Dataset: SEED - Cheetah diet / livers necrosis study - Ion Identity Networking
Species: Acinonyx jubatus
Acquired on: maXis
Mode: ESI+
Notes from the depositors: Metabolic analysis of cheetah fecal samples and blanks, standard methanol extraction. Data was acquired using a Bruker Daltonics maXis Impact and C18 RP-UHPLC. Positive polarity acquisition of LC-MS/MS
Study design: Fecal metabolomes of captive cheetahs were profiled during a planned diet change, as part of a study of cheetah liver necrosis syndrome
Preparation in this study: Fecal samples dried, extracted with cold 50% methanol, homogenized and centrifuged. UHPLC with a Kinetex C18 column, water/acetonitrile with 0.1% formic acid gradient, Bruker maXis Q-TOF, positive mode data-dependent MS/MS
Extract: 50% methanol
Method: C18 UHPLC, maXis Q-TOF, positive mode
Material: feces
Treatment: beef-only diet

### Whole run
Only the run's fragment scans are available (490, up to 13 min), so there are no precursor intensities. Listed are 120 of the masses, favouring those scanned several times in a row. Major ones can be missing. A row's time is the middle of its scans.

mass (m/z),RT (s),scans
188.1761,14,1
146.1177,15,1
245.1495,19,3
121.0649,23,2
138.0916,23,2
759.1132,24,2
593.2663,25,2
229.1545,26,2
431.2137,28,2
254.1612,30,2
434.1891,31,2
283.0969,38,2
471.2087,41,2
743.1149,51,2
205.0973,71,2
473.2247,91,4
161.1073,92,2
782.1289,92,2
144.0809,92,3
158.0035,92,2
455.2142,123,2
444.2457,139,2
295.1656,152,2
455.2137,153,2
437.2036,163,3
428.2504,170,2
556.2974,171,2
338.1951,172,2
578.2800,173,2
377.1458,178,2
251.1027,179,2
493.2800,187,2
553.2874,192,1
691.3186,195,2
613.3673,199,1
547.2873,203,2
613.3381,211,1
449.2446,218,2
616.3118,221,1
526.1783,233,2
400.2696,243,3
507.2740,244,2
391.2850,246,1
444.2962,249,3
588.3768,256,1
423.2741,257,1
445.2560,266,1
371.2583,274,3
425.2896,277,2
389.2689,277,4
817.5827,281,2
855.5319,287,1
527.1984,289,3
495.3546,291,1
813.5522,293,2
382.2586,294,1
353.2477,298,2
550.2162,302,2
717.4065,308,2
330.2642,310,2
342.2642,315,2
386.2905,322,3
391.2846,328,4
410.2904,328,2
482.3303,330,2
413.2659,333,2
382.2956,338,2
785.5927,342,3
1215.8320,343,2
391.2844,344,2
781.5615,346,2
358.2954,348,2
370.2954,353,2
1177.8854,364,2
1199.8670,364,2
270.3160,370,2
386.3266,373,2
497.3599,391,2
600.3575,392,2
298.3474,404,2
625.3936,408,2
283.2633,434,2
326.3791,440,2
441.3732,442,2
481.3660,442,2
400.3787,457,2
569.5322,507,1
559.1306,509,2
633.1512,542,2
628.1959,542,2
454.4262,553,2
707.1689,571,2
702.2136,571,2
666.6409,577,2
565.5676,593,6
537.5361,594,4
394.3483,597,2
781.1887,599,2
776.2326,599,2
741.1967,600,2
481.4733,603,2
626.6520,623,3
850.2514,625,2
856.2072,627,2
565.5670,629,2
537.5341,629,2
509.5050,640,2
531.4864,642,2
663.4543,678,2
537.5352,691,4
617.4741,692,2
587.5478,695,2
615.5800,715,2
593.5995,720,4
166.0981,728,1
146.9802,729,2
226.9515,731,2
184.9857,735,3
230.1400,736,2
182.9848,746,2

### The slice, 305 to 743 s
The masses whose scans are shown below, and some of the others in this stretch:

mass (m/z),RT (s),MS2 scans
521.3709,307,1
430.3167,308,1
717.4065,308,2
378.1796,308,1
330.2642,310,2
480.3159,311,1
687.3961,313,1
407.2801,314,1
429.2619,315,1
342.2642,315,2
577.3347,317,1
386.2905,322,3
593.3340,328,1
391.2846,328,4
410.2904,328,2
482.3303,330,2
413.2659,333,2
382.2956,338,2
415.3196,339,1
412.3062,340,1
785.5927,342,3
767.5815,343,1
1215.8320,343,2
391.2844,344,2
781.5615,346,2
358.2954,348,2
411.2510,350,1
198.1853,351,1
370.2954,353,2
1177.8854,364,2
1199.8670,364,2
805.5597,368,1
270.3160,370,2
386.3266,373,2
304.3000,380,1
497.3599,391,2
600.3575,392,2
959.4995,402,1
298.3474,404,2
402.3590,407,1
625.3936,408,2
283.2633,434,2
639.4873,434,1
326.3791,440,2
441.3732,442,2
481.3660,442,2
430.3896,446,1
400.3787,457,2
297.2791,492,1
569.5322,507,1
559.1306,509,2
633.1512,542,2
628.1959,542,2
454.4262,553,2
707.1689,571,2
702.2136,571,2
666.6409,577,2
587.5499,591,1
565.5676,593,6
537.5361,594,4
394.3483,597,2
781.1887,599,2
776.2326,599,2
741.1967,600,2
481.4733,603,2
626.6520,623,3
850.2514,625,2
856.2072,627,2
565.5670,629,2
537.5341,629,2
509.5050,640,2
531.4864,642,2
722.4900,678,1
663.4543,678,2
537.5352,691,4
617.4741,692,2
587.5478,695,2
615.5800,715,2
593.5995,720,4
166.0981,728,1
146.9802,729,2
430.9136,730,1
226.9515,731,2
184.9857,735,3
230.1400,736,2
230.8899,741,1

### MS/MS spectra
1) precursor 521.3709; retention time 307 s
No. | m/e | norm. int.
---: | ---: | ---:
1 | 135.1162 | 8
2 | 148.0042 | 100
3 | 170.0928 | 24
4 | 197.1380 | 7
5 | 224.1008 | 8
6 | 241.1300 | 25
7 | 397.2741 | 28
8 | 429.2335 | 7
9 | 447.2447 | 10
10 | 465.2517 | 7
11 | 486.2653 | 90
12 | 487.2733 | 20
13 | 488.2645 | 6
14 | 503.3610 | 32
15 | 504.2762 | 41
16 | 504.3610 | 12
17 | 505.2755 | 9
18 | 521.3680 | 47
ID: The ion is C28H49N4O5+. This scan alone may not settle the call.

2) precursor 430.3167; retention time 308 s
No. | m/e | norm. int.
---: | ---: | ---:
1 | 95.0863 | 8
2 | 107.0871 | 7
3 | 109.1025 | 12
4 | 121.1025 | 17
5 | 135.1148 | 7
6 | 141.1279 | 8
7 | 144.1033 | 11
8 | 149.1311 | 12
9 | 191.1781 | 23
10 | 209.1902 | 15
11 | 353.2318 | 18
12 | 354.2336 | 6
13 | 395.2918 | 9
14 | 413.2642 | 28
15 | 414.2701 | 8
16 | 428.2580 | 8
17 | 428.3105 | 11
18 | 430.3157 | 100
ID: The ion is C23H44NO6+. This scan alone may not settle the call.

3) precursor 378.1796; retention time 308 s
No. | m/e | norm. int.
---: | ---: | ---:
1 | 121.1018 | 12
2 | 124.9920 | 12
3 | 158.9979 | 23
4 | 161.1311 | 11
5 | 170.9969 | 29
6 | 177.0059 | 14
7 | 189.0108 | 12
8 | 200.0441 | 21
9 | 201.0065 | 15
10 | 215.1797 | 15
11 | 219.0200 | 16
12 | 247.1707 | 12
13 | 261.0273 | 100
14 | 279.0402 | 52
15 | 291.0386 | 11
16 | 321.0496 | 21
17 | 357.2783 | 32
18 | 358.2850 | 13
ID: Fragments with one fitting formula: 121.1018 C9H13+.

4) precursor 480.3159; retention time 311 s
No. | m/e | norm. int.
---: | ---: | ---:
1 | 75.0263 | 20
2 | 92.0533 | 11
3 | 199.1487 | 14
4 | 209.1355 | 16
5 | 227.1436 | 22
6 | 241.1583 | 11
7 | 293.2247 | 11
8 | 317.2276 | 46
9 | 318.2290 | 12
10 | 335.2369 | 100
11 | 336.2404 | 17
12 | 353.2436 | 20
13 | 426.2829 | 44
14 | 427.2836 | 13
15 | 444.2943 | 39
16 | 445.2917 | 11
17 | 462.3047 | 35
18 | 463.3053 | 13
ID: Likely CSCCNC(=O)CCC(C)C1CCC2C3C(=O)CC4CC(O)CCC4(C)C3CC(O)C12C (C27H45NO4S, [M+H]+). (p = 0.72).
Ranked candidates for C27H45NO4S [M+H]+:
- CSCCNC(=O)CCC(C)C1CCC2C3C(=O)CC4CC(O)CCC4(C)C3CC(O)C12C (0.72)
- something else (0.28)
Peaks:
- 462.3047 = C27H44NO3S+ loss of H2O
- 444.2943 = C27H42NO2S+ loss of 2 H2O
- 426.2829 = C27H40NOS+ loss of 3 H2O
- 335.2369 = C24H31O+
- 317.2276 = C24H29+
- 241.1583 = C17H21O+
- 227.1436 = C16H19O+
- 209.1355 = C13H21S+
- 199.1487 = C15H19+
- 92.0533 = C3H10NS+
- 75.0263 = C3H7S+

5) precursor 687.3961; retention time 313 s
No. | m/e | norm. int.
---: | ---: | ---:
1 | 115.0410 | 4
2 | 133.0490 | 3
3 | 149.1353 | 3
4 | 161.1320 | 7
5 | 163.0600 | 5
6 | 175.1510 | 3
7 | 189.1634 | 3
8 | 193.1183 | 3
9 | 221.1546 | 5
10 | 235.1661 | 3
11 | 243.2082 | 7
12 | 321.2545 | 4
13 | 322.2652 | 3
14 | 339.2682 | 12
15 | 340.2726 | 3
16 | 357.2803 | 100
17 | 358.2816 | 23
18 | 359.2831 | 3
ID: Ion formula probably C35H59O13+. (p = 0.79).
Peaks:
- 357.2803 = C24H37O2+
- 339.2682 = C24H35O+
- 221.1546 = C14H21O2+
- 163.0600 = C6H11O5+
- 161.1320 = C12H17+

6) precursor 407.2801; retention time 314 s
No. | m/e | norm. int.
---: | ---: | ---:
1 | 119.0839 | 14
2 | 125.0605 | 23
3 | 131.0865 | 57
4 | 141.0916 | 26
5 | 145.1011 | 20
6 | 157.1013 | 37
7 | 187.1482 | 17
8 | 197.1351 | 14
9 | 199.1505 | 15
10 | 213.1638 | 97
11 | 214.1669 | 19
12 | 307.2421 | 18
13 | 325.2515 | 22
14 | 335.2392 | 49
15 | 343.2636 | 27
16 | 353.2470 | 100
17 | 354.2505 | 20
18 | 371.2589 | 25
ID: C24H39O5+; most likely C24H38O5 as [M+H]+. No structure assigned. (p = 0.87).
Ranked candidates for C24H38O5 [M+H]+:
- CC(CCC(=O)O)C1CCC2C3C(=CC(O)C12C)C1(C)CCC(O)CC1CC3O (0.10)
- 3alpha,12beta-Dihydroxy-11-oxo-5beta-cholan-24-oic Acid, CC(CCC(=O)O)C1CCC2C3CCC4CC(O)CCC4(C)C3C(=O)C(O)C12C (0.06)
- CC(CCC(=O)O)C1CCC2C3C(O)CC4CC(O)CCC4(C)C3C(=O)CC12C (0.03)
- something else (0.81)
Peaks:
- 371.2589 = C24H35O3+ loss of 2 H2O
- 353.2470 = C24H33O2+ loss of 3 H2O
- 343.2636 = C23H35O2+ loss of CH2O2 + H2O
- 307.2421 = C23H31+
- 213.1638 = C16H21+ loss of C8H18O5
- 187.1482 = C14H19+
- 157.1013 = C12H13+
- 145.1011 = C11H13+
- 141.0916 = C8H13O2+
- 131.0865 = C10H11+
- 125.0605 = C7H9O2+

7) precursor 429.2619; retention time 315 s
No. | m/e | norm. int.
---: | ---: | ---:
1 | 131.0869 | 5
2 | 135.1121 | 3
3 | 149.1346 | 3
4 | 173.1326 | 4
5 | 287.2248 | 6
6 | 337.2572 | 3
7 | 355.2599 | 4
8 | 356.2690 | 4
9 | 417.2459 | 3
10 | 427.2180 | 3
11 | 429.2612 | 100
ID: Comes out with scan 6, and together they fit one molecule, C24H38O5, as [M+H]+ there and [M+Na]+ here. So this ion is probably C24H38NaO5+.

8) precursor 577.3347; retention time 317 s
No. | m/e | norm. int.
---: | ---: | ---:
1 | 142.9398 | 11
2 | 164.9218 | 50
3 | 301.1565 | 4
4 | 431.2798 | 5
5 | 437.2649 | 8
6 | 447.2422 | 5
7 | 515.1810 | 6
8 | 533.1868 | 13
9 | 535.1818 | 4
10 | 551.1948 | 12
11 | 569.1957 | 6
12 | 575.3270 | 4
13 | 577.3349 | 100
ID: The ion is C30H50NaO9+. Another ion of the same compound would help confirm this.

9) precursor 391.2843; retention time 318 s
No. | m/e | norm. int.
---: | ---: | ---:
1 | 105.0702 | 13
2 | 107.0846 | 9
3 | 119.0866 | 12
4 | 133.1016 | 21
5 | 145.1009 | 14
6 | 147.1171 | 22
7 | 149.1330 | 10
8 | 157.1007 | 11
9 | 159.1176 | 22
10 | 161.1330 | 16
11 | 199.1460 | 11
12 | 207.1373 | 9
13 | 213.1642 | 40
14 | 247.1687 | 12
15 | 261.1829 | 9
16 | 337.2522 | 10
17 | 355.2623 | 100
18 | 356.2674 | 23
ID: The ion is C24H39O4+. (p = 1.00).
Peaks:
- 337.2522 = C24H33O+ loss of 3 H2O
- 247.1687 = C16H23O2+ loss of C8H16O2
- 213.1642 = C16H21+ loss of C8H18O4
- 207.1373 = C13H19O2+ loss of C11H20O2
- 161.1330 = C12H17+
- 159.1176 = C12H15+
- 157.1007 = C12H13+
- 149.1330 = C11H17+
- 147.1171 = C11H15+
- 145.1009 = C11H13+
- 133.1016 = C10H13+
- 119.0866 = C9H11+
- 105.0702 = C8H9+

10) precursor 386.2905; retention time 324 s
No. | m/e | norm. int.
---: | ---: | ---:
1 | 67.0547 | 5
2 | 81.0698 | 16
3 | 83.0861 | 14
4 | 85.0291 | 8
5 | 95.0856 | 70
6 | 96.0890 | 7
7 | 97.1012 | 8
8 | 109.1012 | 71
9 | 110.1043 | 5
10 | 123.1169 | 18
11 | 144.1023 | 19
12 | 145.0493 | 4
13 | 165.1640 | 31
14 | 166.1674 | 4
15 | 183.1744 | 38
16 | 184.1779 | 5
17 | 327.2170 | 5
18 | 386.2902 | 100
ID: C21H40NO5+; most likely C21H39NO5 as [M+H]+. No structure assigned. (p = 0.85).
Peaks:
- 386.2902 = C21H40NO5+ (precursor)
- 327.2170 = C18H31O5+ loss of C3H9N
- 183.1744 = C12H23O+
- 165.1640 = C12H21+
- 145.0493 = C6H9O4+
- 144.1023 = C7H14NO2+
- 123.1169 = C9H15+
- 109.1012 = C8H13+
- 97.1012 = C7H13+
- 95.0856 = C7H11+
- 85.0291 = C4H5O2+
- 83.0861 = C6H11+
- 81.0698 = C6H9+
- 67.0547 = C5H7+

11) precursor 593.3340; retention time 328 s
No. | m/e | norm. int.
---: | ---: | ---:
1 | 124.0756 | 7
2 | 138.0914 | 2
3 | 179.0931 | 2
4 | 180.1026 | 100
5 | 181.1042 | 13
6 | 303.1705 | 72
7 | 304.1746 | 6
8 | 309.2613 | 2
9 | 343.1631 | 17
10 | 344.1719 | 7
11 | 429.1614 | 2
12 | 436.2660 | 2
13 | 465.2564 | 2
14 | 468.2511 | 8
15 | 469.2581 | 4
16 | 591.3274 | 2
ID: [M+H]+ of C33H44N4O6; best candidate, uncertain: Urobilinogen, CCC1=C(C)C(Cc2[nH]c(Cc3[nH]c(CC4NC(=O)C(C)=C4CC)c(C)c3CCC(=O)O)c(CCC(=O)O)c2C)NC1=O. (p = 0.69).
Ranked candidates for C33H44N4O6 [M+H]+:
- Urobilinogen, CCC1=C(C)C(Cc2[nH]c(Cc3[nH]c(CC4NC(=O)C(C)=C4CC)c(C)c3CCC(=O)O)c(CCC(=O)O)c2C)NC1=O (0.69)
- CCC1=C(C)C(Cc2[nH]c(Cc3[nH]c(CC4NC(=O)C(CC)=C4C)c(C)c3CCC(=O)O)c(CCC(=O)O)c2C)NC1=O (0.06)
- something else (0.25)
Peaks:
- 469.2581 = C28H37O6+ loss of C5H8N4
- 303.1705 = C17H23N2O3+
- 180.1026 = C10H14NO2+
- 124.0756 = C7H10NO+

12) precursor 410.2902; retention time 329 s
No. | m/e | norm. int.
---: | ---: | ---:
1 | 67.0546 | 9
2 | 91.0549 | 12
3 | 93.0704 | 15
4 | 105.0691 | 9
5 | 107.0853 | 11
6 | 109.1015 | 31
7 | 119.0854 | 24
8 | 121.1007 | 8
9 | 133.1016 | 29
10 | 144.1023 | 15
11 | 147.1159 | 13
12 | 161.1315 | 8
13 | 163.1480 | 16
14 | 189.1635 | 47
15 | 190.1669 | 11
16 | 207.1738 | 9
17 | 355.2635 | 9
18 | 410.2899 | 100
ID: C23H40NO5+; most likely C23H39NO5 as [M+H]+. No structure assigned. (p = 0.79).
Peaks:
- 410.2899 = C23H40NO5+ (precursor)
- 207.1738 = C14H23O+
- 189.1635 = C14H21+
- 163.1480 = C12H19+
- 144.1023 = C7H14NO2+
- 133.1016 = C10H13+
- 121.1007 = C9H13+
- 119.0854 = C9H11+
- 109.1015 = C8H13+
- 107.0853 = C8H11+
- 105.0691 = C8H9+
- 93.0704 = C7H9+
- 91.0549 = C7H7+
- 67.0546 = C5H7+

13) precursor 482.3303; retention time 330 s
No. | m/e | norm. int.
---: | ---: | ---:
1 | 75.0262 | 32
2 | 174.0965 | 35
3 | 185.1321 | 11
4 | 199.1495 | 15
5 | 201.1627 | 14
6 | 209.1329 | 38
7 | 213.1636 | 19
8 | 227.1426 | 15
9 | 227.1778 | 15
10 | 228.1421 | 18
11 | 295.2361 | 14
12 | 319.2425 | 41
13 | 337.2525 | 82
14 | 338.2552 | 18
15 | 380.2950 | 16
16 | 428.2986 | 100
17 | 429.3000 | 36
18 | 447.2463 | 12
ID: [M+H]+ of C27H47NO4S; best candidate, uncertain: CSCCNC(=O)CCC(C)C1CCC2C3C(O)CC4CC(O)CCC4(C)C3CC(O)C12C. (p = 0.51). Class: Steroids and steroid derivatives.
Ranked candidates for C27H47NO4S [M+H]+:
- CSCCNC(=O)CCC(C)C1CCC2C3C(O)CC4CC(O)CCC4(C)C3CC(O)C12C (0.51)
- CSCCNC(=O)CCC(C)C1CCC2C3C(O)C(O)C4CC(O)CCC4(C)C3CCC12C (0.09)
- something else (0.40)
Peaks:
- 428.2986 = C27H42NOS+ loss of 3 H2O
- 380.2950 = C26H38NO+
- 337.2525 = C24H33O+
- 319.2425 = C24H31+
- 228.1421 = C12H22NOS+
- 227.1426 = C16H19O+
- 213.1636 = C16H21+
- 209.1329 = C16H17+
- 185.1321 = C14H17+
- 75.0262 = C3H7S+

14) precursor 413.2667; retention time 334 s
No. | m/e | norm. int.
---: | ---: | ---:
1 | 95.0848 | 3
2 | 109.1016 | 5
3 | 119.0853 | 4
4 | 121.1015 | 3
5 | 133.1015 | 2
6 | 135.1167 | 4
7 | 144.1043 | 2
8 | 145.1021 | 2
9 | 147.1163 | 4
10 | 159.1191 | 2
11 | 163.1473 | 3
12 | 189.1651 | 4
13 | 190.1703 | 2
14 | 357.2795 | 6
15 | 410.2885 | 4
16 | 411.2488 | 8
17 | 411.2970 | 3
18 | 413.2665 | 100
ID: C24H38NaO4+; most likely C24H38O4 as [M+Na]+. No structure assigned. (p = 0.76).
Peaks:
- 413.2665 = C24H38NaO4+ (precursor)
- 163.1473 = C12H19+
- 147.1163 = C11H15+
- 145.1021 = C11H13+
- 135.1167 = C10H15+
- 133.1015 = C10H13+
- 121.1015 = C9H13+
- 119.0853 = C9H11+
- 109.1016 = C8H13+
- 95.0848 = C7H11+

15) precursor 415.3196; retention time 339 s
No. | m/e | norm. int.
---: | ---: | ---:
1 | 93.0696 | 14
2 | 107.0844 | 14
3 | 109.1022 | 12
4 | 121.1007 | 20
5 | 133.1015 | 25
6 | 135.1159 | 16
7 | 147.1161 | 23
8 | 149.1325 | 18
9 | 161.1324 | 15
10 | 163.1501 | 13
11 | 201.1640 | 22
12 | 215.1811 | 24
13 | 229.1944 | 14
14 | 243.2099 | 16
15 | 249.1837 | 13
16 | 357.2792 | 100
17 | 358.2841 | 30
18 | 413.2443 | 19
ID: [M+H-2H2O]+ of C27H46O5; a weak lead is CC(CCC(=O)OCCCO)C1CCC2C3CCC4CC(O)CCC4(C)C3CC(O)C12C or something close to it. (p = 0.61). Class: Steroids and steroid derivatives.
Ranked candidates:
- CC(CCC(=O)OCCCO)C1CCC2C3CCC4CC(O)CCC4(C)C3CC(O)C12C as [M+H-2H2O]+ (0.31)
- CC(CCC(=O)OCCCO)C1CCC2C3C(O)CC4CC(O)CCC4(C)C3CCC12C as [M+H-2H2O]+ (0.14)
- C=CCOC(=O)CCC(C)C1CCC2C3CCC4CC(O)CCC4(C)C3CC(O)C12C as [M+H-H2O]+ (0.07)
- COCCOC(=O)CCC(C)C1CCC2C3CCC4CC(O)CCC4(C)C3CC(O)C12C as [M+H-2H2O]+ (0.03)
- something else (0.45)
Peaks:
- 357.2792 = C24H37O2+ loss of C3H6O
- 229.1944 = C17H25+ loss of C10H18O3
- 201.1640 = C15H21+
- 161.1324 = C12H17+
- 149.1325 = C11H17+
- 147.1161 = C11H15+
- 133.1015 = C10H13+
- 121.1007 = C9H13+
- 109.1022 = C8H13+
- 93.0696 = C7H9+

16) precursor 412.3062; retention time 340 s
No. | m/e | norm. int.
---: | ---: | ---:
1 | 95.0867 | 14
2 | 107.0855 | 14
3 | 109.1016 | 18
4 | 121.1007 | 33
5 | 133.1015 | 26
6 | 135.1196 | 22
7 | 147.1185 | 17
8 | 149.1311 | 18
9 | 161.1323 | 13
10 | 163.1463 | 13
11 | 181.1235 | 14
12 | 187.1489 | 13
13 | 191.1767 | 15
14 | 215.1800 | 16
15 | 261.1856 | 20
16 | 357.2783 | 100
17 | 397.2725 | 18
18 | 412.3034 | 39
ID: Ion formula probably C23H42NO5+. This scan alone may not settle the call.

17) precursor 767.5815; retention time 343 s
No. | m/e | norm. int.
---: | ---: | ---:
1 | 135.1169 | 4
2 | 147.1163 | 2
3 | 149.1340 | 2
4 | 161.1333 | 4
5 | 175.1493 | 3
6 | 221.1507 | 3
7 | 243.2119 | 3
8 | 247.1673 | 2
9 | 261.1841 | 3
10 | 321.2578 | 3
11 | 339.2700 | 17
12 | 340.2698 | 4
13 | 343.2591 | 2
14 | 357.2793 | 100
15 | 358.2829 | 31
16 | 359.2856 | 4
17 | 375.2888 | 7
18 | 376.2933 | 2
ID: C48H79O7+; most likely C48H78O7 as [M+H]+. No structure assigned. (p = 0.90). Class: Steroids and steroid derivatives.
Ranked candidates for C48H78O7 [M+H]+:
- CC(CCC(=O)OC1CCC2(C)C(C1)CC(O)C1C2CCC2(C)C(C(C)CCC(=O)O)CCC12)C1CCC2C3C(O)CC4CC(O)CCC4(C)C3CCC12C (0.12)
- CC(CCC(=O)OC1CCC2(C)C(CCC3C2CC(O)C2(C)C(C(C)CCC(=O)O)CCC32)C1)C1CCC2C3CCC4CC(O)CCC4(C)C3CC(O)C12C (0.08)
- CC(CCC(=O)O)C1CCC2C3C(O)CC4CC(OC(=O)CCC(C)C5CCC6C7CCC8CC(O)CCC8(C)C7CC(O)C56C)CCC4(C)C3CCC12C (0.03)
- CC(CCC(=O)OC1CCC2(C)C(C1)CC(O)C1C2CCC2(C)C(C(C)CCC(=O)O)CCC12)C1CCC2C3CC(O)C4CC(O)CCC4(C)C3CCC12C (0.03)
- CC(CCC(=O)OC1CC2CC(O)CCC2(C)C2CCC3(C)C(C(C)CCC(=O)O)CCC3C12)C1CCC2C3C(O)CC4CC(O)CCC4(C)C3CCC12C (0.03)
- something else (0.71)
Peaks:
- 375.2888 = C24H39O3+
- 357.2793 = C24H37O2+

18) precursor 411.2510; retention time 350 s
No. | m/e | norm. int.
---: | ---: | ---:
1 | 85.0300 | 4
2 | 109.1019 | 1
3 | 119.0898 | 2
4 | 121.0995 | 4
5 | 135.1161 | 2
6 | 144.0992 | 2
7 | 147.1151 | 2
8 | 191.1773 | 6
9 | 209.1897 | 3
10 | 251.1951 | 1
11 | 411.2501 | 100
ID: Ion formula probably C24H36NaO4+. (p = 0.85).
Ranked candidates for C24H36O4 [M+Na]+:
- 3,12-Diketocholanic acid, CC(CCC(=O)O)C1CCC2C3CCC4CC(=O)CCC4(C)C3CC(=O)C12C (0.28)
- 3,6-Diketocholanic acid, CC(CCC(=O)O)C1CCC2C3CC(=O)C4CC(=O)CCC4(C)C3CCC12C (0.11)
- 3,7-Diketocholanic acid, CC(CCC(=O)O)C1CCC2C3C(=O)CC4CC(=O)CCC4(C)C3CCC12C (0.10)
- 7,12-Dioxo-5beta-cholan-24-oic acid, CC(CCC(=O)O)C1CCC2C3C(=O)CC4CCCCC4(C)C3CC(=O)C12C (0.05)
- something else (0.46)
Peaks:
- 411.2501 = C24H36NaO4+ (precursor)
- 209.1897 = C14H25O+
- 135.1161 = C10H15+
- 109.1019 = C8H13+

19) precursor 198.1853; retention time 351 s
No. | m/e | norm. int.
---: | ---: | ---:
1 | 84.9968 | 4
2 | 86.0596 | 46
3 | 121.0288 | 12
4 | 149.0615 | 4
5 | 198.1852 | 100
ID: C12H24NO+; most likely C12H23NO as [M+H]+. No structure assigned. (p = 0.88).
Ranked candidates for C12H23NO [M+H]+:
- Azacyclotridecan-2-one, O=C1CCCCCCCCCCCN1 (0.27)
- something else (0.73)
Peaks:
- 198.1852 = C12H24NO+ (precursor)
- 86.0596 = C4H8NO+ loss of C8H16

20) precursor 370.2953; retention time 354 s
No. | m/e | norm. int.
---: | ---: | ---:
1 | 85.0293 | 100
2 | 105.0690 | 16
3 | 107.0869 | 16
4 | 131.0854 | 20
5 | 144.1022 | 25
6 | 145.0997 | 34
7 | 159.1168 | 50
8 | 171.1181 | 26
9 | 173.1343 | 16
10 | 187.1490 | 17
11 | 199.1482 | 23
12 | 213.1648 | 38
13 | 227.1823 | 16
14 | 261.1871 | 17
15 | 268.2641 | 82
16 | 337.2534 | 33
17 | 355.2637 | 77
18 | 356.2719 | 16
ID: Tentatively the lipid CAR 14:1 (C21H40NO4, [M]+). This scan alone may not settle the call. (p = 0.56).
Peaks:
- 268.2641 = C17H34NO+ loss of C4H6O3
- 199.1482 = C15H19+
- 187.1490 = C14H19+
- 159.1168 = C12H15+
- 144.1022 = C7H14NO2+
- 131.0854 = C10H11+
- 105.0690 = C8H9+
- 85.0293 = C4H5O2+

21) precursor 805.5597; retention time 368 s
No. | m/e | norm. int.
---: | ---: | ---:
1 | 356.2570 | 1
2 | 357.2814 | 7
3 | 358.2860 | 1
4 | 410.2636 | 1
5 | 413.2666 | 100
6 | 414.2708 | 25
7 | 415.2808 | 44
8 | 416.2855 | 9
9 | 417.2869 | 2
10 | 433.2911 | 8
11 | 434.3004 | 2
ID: [M+Na]+ of C48H78O8; a weak lead is CC(CCC(=O)O)C1CCC2C3C(O)CC4CC(OC(=O)CCC(C)C5CCC6C7C(O)CC8CC(O)CCC8(C)C7CC(O)C56C)CCC4(C)C3CCC12C or something close to it. Another ion of the same compound would help confirm this. (p = 0.51).
Peaks:
- 413.2666 = C24H38NaO4+

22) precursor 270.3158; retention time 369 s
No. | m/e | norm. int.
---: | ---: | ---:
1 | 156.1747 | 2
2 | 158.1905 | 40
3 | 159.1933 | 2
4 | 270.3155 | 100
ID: Likely Dimethyldioctylammonium, CCCCCCCC[N+](C)(C)CCCCCCCC (C18H40N, [M]+). (p = 0.83). Class: Organonitrogen compounds.
Ranked candidates for C18H40N [M]+:
- Dimethyldioctylammonium, CCCCCCCC[N+](C)(C)CCCCCCCC (0.83)
- something else (0.17)
Peaks:
- 270.3155 = C18H40N+ (precursor)
- 158.1905 = C10H24N+ loss of C8H16
- 156.1747 = C10H22N+ loss of C8H18

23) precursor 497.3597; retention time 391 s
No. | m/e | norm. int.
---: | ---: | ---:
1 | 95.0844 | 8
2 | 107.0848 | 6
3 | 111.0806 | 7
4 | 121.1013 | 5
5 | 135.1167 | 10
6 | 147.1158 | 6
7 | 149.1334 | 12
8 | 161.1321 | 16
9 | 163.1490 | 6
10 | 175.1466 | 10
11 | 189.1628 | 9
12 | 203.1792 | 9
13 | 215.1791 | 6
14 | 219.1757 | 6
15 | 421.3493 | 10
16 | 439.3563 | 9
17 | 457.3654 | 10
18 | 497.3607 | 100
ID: Ion formula probably C30H50NaO4+. (p = 0.57).
Peaks:
- 497.3607 = C30H50NaO4+ (precursor)
- 215.1791 = C16H23+
- 203.1792 = C15H23+
- 163.1490 = C12H19+
- 161.1321 = C12H17+
- 149.1334 = C11H17+
- 135.1167 = C10H15+
- 121.1013 = C9H13+
- 111.0806 = C7H11O+
- 107.0848 = C8H11+

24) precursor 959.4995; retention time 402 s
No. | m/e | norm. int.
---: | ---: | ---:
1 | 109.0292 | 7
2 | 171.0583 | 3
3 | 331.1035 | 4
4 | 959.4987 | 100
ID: Ion formula probably C49H76NaO17+. This scan alone may not settle the call. (p = 0.84).
Peaks:
- 959.4987 = C49H76NaO17+ (precursor)
- 331.1035 = C14H19O9+
- 109.0292 = C6H5O2+

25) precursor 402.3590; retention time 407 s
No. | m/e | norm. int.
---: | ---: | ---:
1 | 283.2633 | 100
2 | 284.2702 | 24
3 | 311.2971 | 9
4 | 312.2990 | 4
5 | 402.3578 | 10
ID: Ion formula probably C23H48NO4+. This scan alone may not settle the call. (p = 0.89).
Peaks:
- 402.3578 = C23H48NO4+ (precursor)
- 283.2633 = C18H35O2+ loss of C5H13NO2

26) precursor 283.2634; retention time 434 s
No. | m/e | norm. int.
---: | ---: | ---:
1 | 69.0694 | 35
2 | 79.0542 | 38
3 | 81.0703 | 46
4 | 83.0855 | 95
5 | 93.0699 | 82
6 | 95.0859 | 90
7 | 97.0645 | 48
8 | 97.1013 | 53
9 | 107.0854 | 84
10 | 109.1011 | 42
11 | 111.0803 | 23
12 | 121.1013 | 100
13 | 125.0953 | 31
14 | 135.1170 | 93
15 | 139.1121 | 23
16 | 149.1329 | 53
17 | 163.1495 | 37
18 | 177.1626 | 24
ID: C18H35O2+; most likely C18H34O2 as [M+H]+. No structure assigned. (p = 0.86).
Peaks:
- 149.1329 = C11H17+
- 139.1121 = C9H15O+ loss of C9H20O
- 135.1170 = C10H15+
- 125.0953 = C8H13O+ loss of C10H22O
- 121.1013 = C9H13+
- 111.0803 = C7H11O+ loss of C11H24O
- 109.1011 = C8H13+ loss of C10H22O2
- 107.0854 = C8H11+
- 97.1013 = C7H13+ loss of C11H22O2
- 97.0645 = C6H9O+ loss of C12H26O
- 95.0859 = C7H11+ loss of C11H24O2
- 93.0699 = C7H9+
- 83.0855 = C6H11+
- 81.0703 = C6H9+
- 79.0542 = C6H7+
- 69.0694 = C5H9+

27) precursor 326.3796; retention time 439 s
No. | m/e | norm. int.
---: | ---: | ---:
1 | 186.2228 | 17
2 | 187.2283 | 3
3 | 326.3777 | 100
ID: Ion formula probably C22H48N+. This scan alone may not settle the call.

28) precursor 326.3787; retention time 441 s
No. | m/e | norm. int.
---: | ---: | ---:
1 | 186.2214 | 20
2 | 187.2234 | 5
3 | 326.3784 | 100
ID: Didecyl-dimethylammonium, CCCCCCCCCC[N+](C)(C)CCCCCCCCCC or a close isomer (C22H48N, [M]+). (p = 0.96).
Peaks:
- 326.3784 = C22H48N+ (precursor)
- 186.2214 = C12H28N+ loss of C10H20

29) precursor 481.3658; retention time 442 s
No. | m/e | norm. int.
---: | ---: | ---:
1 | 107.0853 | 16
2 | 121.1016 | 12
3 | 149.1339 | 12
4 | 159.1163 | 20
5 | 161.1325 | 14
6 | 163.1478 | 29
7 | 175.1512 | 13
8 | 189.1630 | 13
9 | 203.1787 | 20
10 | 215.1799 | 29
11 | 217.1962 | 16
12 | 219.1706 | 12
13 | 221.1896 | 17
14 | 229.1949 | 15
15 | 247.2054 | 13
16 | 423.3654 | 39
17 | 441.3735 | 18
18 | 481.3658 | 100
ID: C30H50NaO3+; most likely C30H50O3 as [M+Na]+. No structure assigned. (p = 0.85).
Peaks:
- 481.3658 = C30H50NaO3+ (precursor)
- 441.3735 = C30H49O2+ loss of HNaO
- 247.2054 = C17H27O+
- 229.1949 = C17H25+
- 221.1896 = C15H25O+
- 217.1962 = C16H25+
- 215.1799 = C16H23+
- 203.1787 = C15H23+
- 163.1478 = C12H19+
- 161.1325 = C12H17+
- 159.1163 = C12H15+
- 121.1016 = C9H13+
- 107.0853 = C8H11+

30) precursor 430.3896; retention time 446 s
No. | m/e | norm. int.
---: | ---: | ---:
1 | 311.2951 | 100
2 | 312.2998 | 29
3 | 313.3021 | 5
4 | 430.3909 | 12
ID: [M]+ of C25H52NO4; a weak lead is bis(2-hydroxyethyl)-methyl-(2-octadecanoyloxyethyl)azanium, CCCCCCCCCCCCCCCCCC(=O)OCC[N+](C)(CCO)CCO or something close to it. (p = 0.62).
Peaks:
- 430.3909 = C25H52NO4+ (precursor)
- 311.2951 = C20H39O2+ loss of C5H13NO2

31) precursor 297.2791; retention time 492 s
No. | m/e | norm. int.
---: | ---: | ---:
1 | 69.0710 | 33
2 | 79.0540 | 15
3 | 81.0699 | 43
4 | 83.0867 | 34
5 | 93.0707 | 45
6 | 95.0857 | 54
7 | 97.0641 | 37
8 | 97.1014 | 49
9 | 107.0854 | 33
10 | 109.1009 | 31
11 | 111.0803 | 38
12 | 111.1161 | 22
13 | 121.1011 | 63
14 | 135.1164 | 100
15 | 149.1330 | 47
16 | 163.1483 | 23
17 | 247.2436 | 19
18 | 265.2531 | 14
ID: C19H37O2+; most likely C19H36O2 as [M+H]+. No structure assigned. (p = 0.81).
Peaks:
- 265.2531 = C18H33O+ loss of CH4O
- 163.1483 = C12H19+
- 149.1330 = C11H17+
- 135.1164 = C10H15+
- 121.1011 = C9H13+
- 111.1161 = C8H15+ loss of C11H22O2
- 111.0803 = C7H11O+ loss of C12H26O
- 109.1009 = C8H13+ loss of C11H24O2
- 107.0854 = C8H11+
- 97.1014 = C7H13+
- 97.0641 = C6H9O+
- 95.0857 = C7H11+
- 93.0707 = C7H9+
- 81.0699 = C6H9+
- 79.0540 = C6H7+

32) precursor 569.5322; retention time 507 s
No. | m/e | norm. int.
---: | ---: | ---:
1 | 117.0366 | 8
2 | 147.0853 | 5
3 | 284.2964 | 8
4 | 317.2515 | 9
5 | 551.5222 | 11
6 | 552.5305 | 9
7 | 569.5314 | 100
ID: Reads as inorganic or metal-containing ion. This scan alone may not settle the call. (p = 0.78)

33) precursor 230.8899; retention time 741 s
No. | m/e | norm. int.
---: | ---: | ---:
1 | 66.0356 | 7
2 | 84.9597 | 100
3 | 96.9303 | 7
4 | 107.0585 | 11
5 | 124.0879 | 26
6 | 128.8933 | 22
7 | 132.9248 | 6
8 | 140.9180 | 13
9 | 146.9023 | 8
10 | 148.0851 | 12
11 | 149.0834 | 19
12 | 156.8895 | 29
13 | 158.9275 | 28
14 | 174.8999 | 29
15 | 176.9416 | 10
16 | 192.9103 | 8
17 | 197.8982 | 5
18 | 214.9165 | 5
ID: Reads as inorganic or metal-containing ion. (p = 0.80)

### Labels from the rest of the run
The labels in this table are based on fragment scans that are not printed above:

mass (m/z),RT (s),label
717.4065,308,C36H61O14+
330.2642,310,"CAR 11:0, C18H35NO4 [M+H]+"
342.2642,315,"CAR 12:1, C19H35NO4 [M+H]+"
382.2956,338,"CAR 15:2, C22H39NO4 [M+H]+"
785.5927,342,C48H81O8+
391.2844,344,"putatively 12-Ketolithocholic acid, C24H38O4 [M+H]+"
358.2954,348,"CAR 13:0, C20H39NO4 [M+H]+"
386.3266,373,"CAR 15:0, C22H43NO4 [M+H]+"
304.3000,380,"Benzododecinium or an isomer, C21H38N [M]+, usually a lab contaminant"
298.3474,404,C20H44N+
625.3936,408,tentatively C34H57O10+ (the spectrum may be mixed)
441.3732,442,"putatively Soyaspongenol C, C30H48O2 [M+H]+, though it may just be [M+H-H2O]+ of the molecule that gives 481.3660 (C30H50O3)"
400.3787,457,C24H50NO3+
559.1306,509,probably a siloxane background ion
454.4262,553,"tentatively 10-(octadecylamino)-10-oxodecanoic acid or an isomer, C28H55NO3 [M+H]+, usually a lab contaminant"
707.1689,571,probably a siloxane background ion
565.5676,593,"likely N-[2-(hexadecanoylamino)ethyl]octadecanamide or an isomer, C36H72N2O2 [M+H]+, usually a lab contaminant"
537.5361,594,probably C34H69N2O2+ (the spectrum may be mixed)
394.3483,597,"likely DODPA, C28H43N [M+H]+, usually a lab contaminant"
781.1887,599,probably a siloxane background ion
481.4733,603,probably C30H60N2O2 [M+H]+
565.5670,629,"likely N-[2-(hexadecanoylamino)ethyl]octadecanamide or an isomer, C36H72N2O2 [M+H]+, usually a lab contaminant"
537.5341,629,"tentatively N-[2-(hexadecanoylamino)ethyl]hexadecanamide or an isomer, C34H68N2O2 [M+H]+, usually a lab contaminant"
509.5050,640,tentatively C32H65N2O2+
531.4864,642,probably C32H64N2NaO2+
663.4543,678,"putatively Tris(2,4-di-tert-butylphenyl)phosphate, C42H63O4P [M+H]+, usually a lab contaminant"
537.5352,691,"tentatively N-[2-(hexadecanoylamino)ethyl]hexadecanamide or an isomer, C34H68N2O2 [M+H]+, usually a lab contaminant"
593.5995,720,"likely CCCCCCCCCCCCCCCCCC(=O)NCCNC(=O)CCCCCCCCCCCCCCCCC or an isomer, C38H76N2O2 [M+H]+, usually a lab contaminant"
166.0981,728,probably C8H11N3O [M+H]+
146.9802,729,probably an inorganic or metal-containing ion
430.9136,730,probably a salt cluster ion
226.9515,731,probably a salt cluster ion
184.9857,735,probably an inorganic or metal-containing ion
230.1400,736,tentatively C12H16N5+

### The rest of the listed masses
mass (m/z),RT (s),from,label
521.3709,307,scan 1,probably C28H49N4O5+
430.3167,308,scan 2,probably C23H44NO6+
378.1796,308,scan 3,unlabelled
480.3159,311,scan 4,"likely CSCCNC(=O)CCC(C)C1CCC2C3C(=O)CC4CC(O)CCC4(C)C3CC(O)C12C, C27H45NO4S [M+H]+"
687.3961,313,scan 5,tentatively C35H59O13+
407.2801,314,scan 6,probably C24H38O5 [M+H]+
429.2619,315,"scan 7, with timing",probably [M+Na]+ of the molecule that gives 407.2801 (C24H38O5)
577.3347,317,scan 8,probably C30H50NaO9+
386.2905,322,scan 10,probably C21H39NO5 [M+H]+
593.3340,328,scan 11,"tentatively Urobilinogen, C33H44N4O6 [M+H]+"
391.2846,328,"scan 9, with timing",probably [M+H]+ of the molecule that gives 413.2659 (C24H38O4)
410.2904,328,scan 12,probably C23H39NO5 [M+H]+
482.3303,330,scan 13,"tentatively CSCCNC(=O)CCC(C)C1CCC2C3C(O)CC4CC(O)CCC4(C)C3CC(O)C12C, C27H47NO4S [M+H]+"
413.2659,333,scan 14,probably C24H38O4 [M+Na]+
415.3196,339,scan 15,"tentatively CC(CCC(=O)OCCCO)C1CCC2C3CCC4CC(O)CCC4(C)C3CC(O)C12C or an isomer, C27H46O5 [M+H-2H2O]+"
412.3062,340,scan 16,tentatively C23H42NO5+
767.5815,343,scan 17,probably C48H78O7 [M+H]+
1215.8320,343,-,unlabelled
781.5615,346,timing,probably [2M+H]+ of the molecule that gives 391.2844 (putatively 12-Ketolithocholic acid)
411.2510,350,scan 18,tentatively C24H36NaO4+
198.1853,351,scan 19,probably C12H23NO [M+H]+
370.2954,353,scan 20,"tentatively CAR 14:1, C21H40NO4 [M]+"
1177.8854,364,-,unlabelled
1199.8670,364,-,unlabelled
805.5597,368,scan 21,"tentatively CC(CCC(=O)O)C1CCC2C3C(O)CC4CC(OC(=O)CCC(C)C5CCC6C7C(O)CC8CC(O)CCC8(C)C7CC(O)C56C)CCC4(C)C3CCC12C or an isomer, C48H78O8 [M+Na]+"
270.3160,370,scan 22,"likely Dimethyldioctylammonium, C18H40N [M]+, usually a lab contaminant"
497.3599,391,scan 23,tentatively C30H50NaO4+
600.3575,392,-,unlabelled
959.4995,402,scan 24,tentatively C49H76NaO17+
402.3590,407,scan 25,tentatively C23H48NO4+
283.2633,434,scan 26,probably C18H34O2 [M+H]+
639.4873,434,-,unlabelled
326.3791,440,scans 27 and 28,"Didecyl-dimethylammonium or an isomer, C22H48N [M]+, usually a lab contaminant"
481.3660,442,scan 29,probably C30H50O3 [M+Na]+
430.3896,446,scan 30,"tentatively bis(2-hydroxyethyl)-methyl-(2-octadecanoyloxyethyl)azanium or an isomer, C25H52NO4 [M]+, usually a lab contaminant"
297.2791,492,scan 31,probably C19H36O2 [M+H]+
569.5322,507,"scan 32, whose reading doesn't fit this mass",unlabelled
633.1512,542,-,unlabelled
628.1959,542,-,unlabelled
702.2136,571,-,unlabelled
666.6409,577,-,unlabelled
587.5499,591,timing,"probably [M+Na]+ of the molecule that gives 565.5676 (likely N-[2-(hexadecanoylamino)ethyl]octadecanamide or an isomer), usually a lab contaminant"
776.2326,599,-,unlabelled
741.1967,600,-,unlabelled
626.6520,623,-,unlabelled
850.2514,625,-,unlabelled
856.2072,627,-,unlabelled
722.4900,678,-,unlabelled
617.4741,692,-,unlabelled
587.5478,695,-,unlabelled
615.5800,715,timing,"probably [M+Na]+ of the molecule that gives 593.5995 (C38H76N2O2), usually a lab contaminant"
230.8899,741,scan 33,probably an inorganic or metal-containing ion

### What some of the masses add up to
- At 314 s, 2 masses probably come from one molecule, C24H38O5: 407.2801 [M+H]+ and 429.2619 [M+Na]+.
- At 333 s, 2 masses probably come from one molecule, C24H38O4: 413.2659 [M+Na]+ and 391.2846 [M+H]+.
- At 344 s, 2 masses probably come from one molecule, putatively 12-Ketolithocholic acid (C24H38O4): 391.2844 [M+H]+ and 781.5615 [2M+H]+.
- At 593 s, 2 masses probably come from one molecule, likely N-[2-(hexadecanoylamino)ethyl]octadecanamide or an isomer (C36H72N2O2), usually a lab contaminant: 565.5676 [M+H]+ and 587.5499 [M+Na]+.
- At 720 s, 2 masses probably come from one molecule, likely CCCCCCCCCCCCCCCCCC(=O)NCCNC(=O)CCCCCCCCCCCCCCCCC or an isomer (C38H76N2O2), usually a lab contaminant: 593.5995 [M+H]+ and 615.5800 [M+Na]+.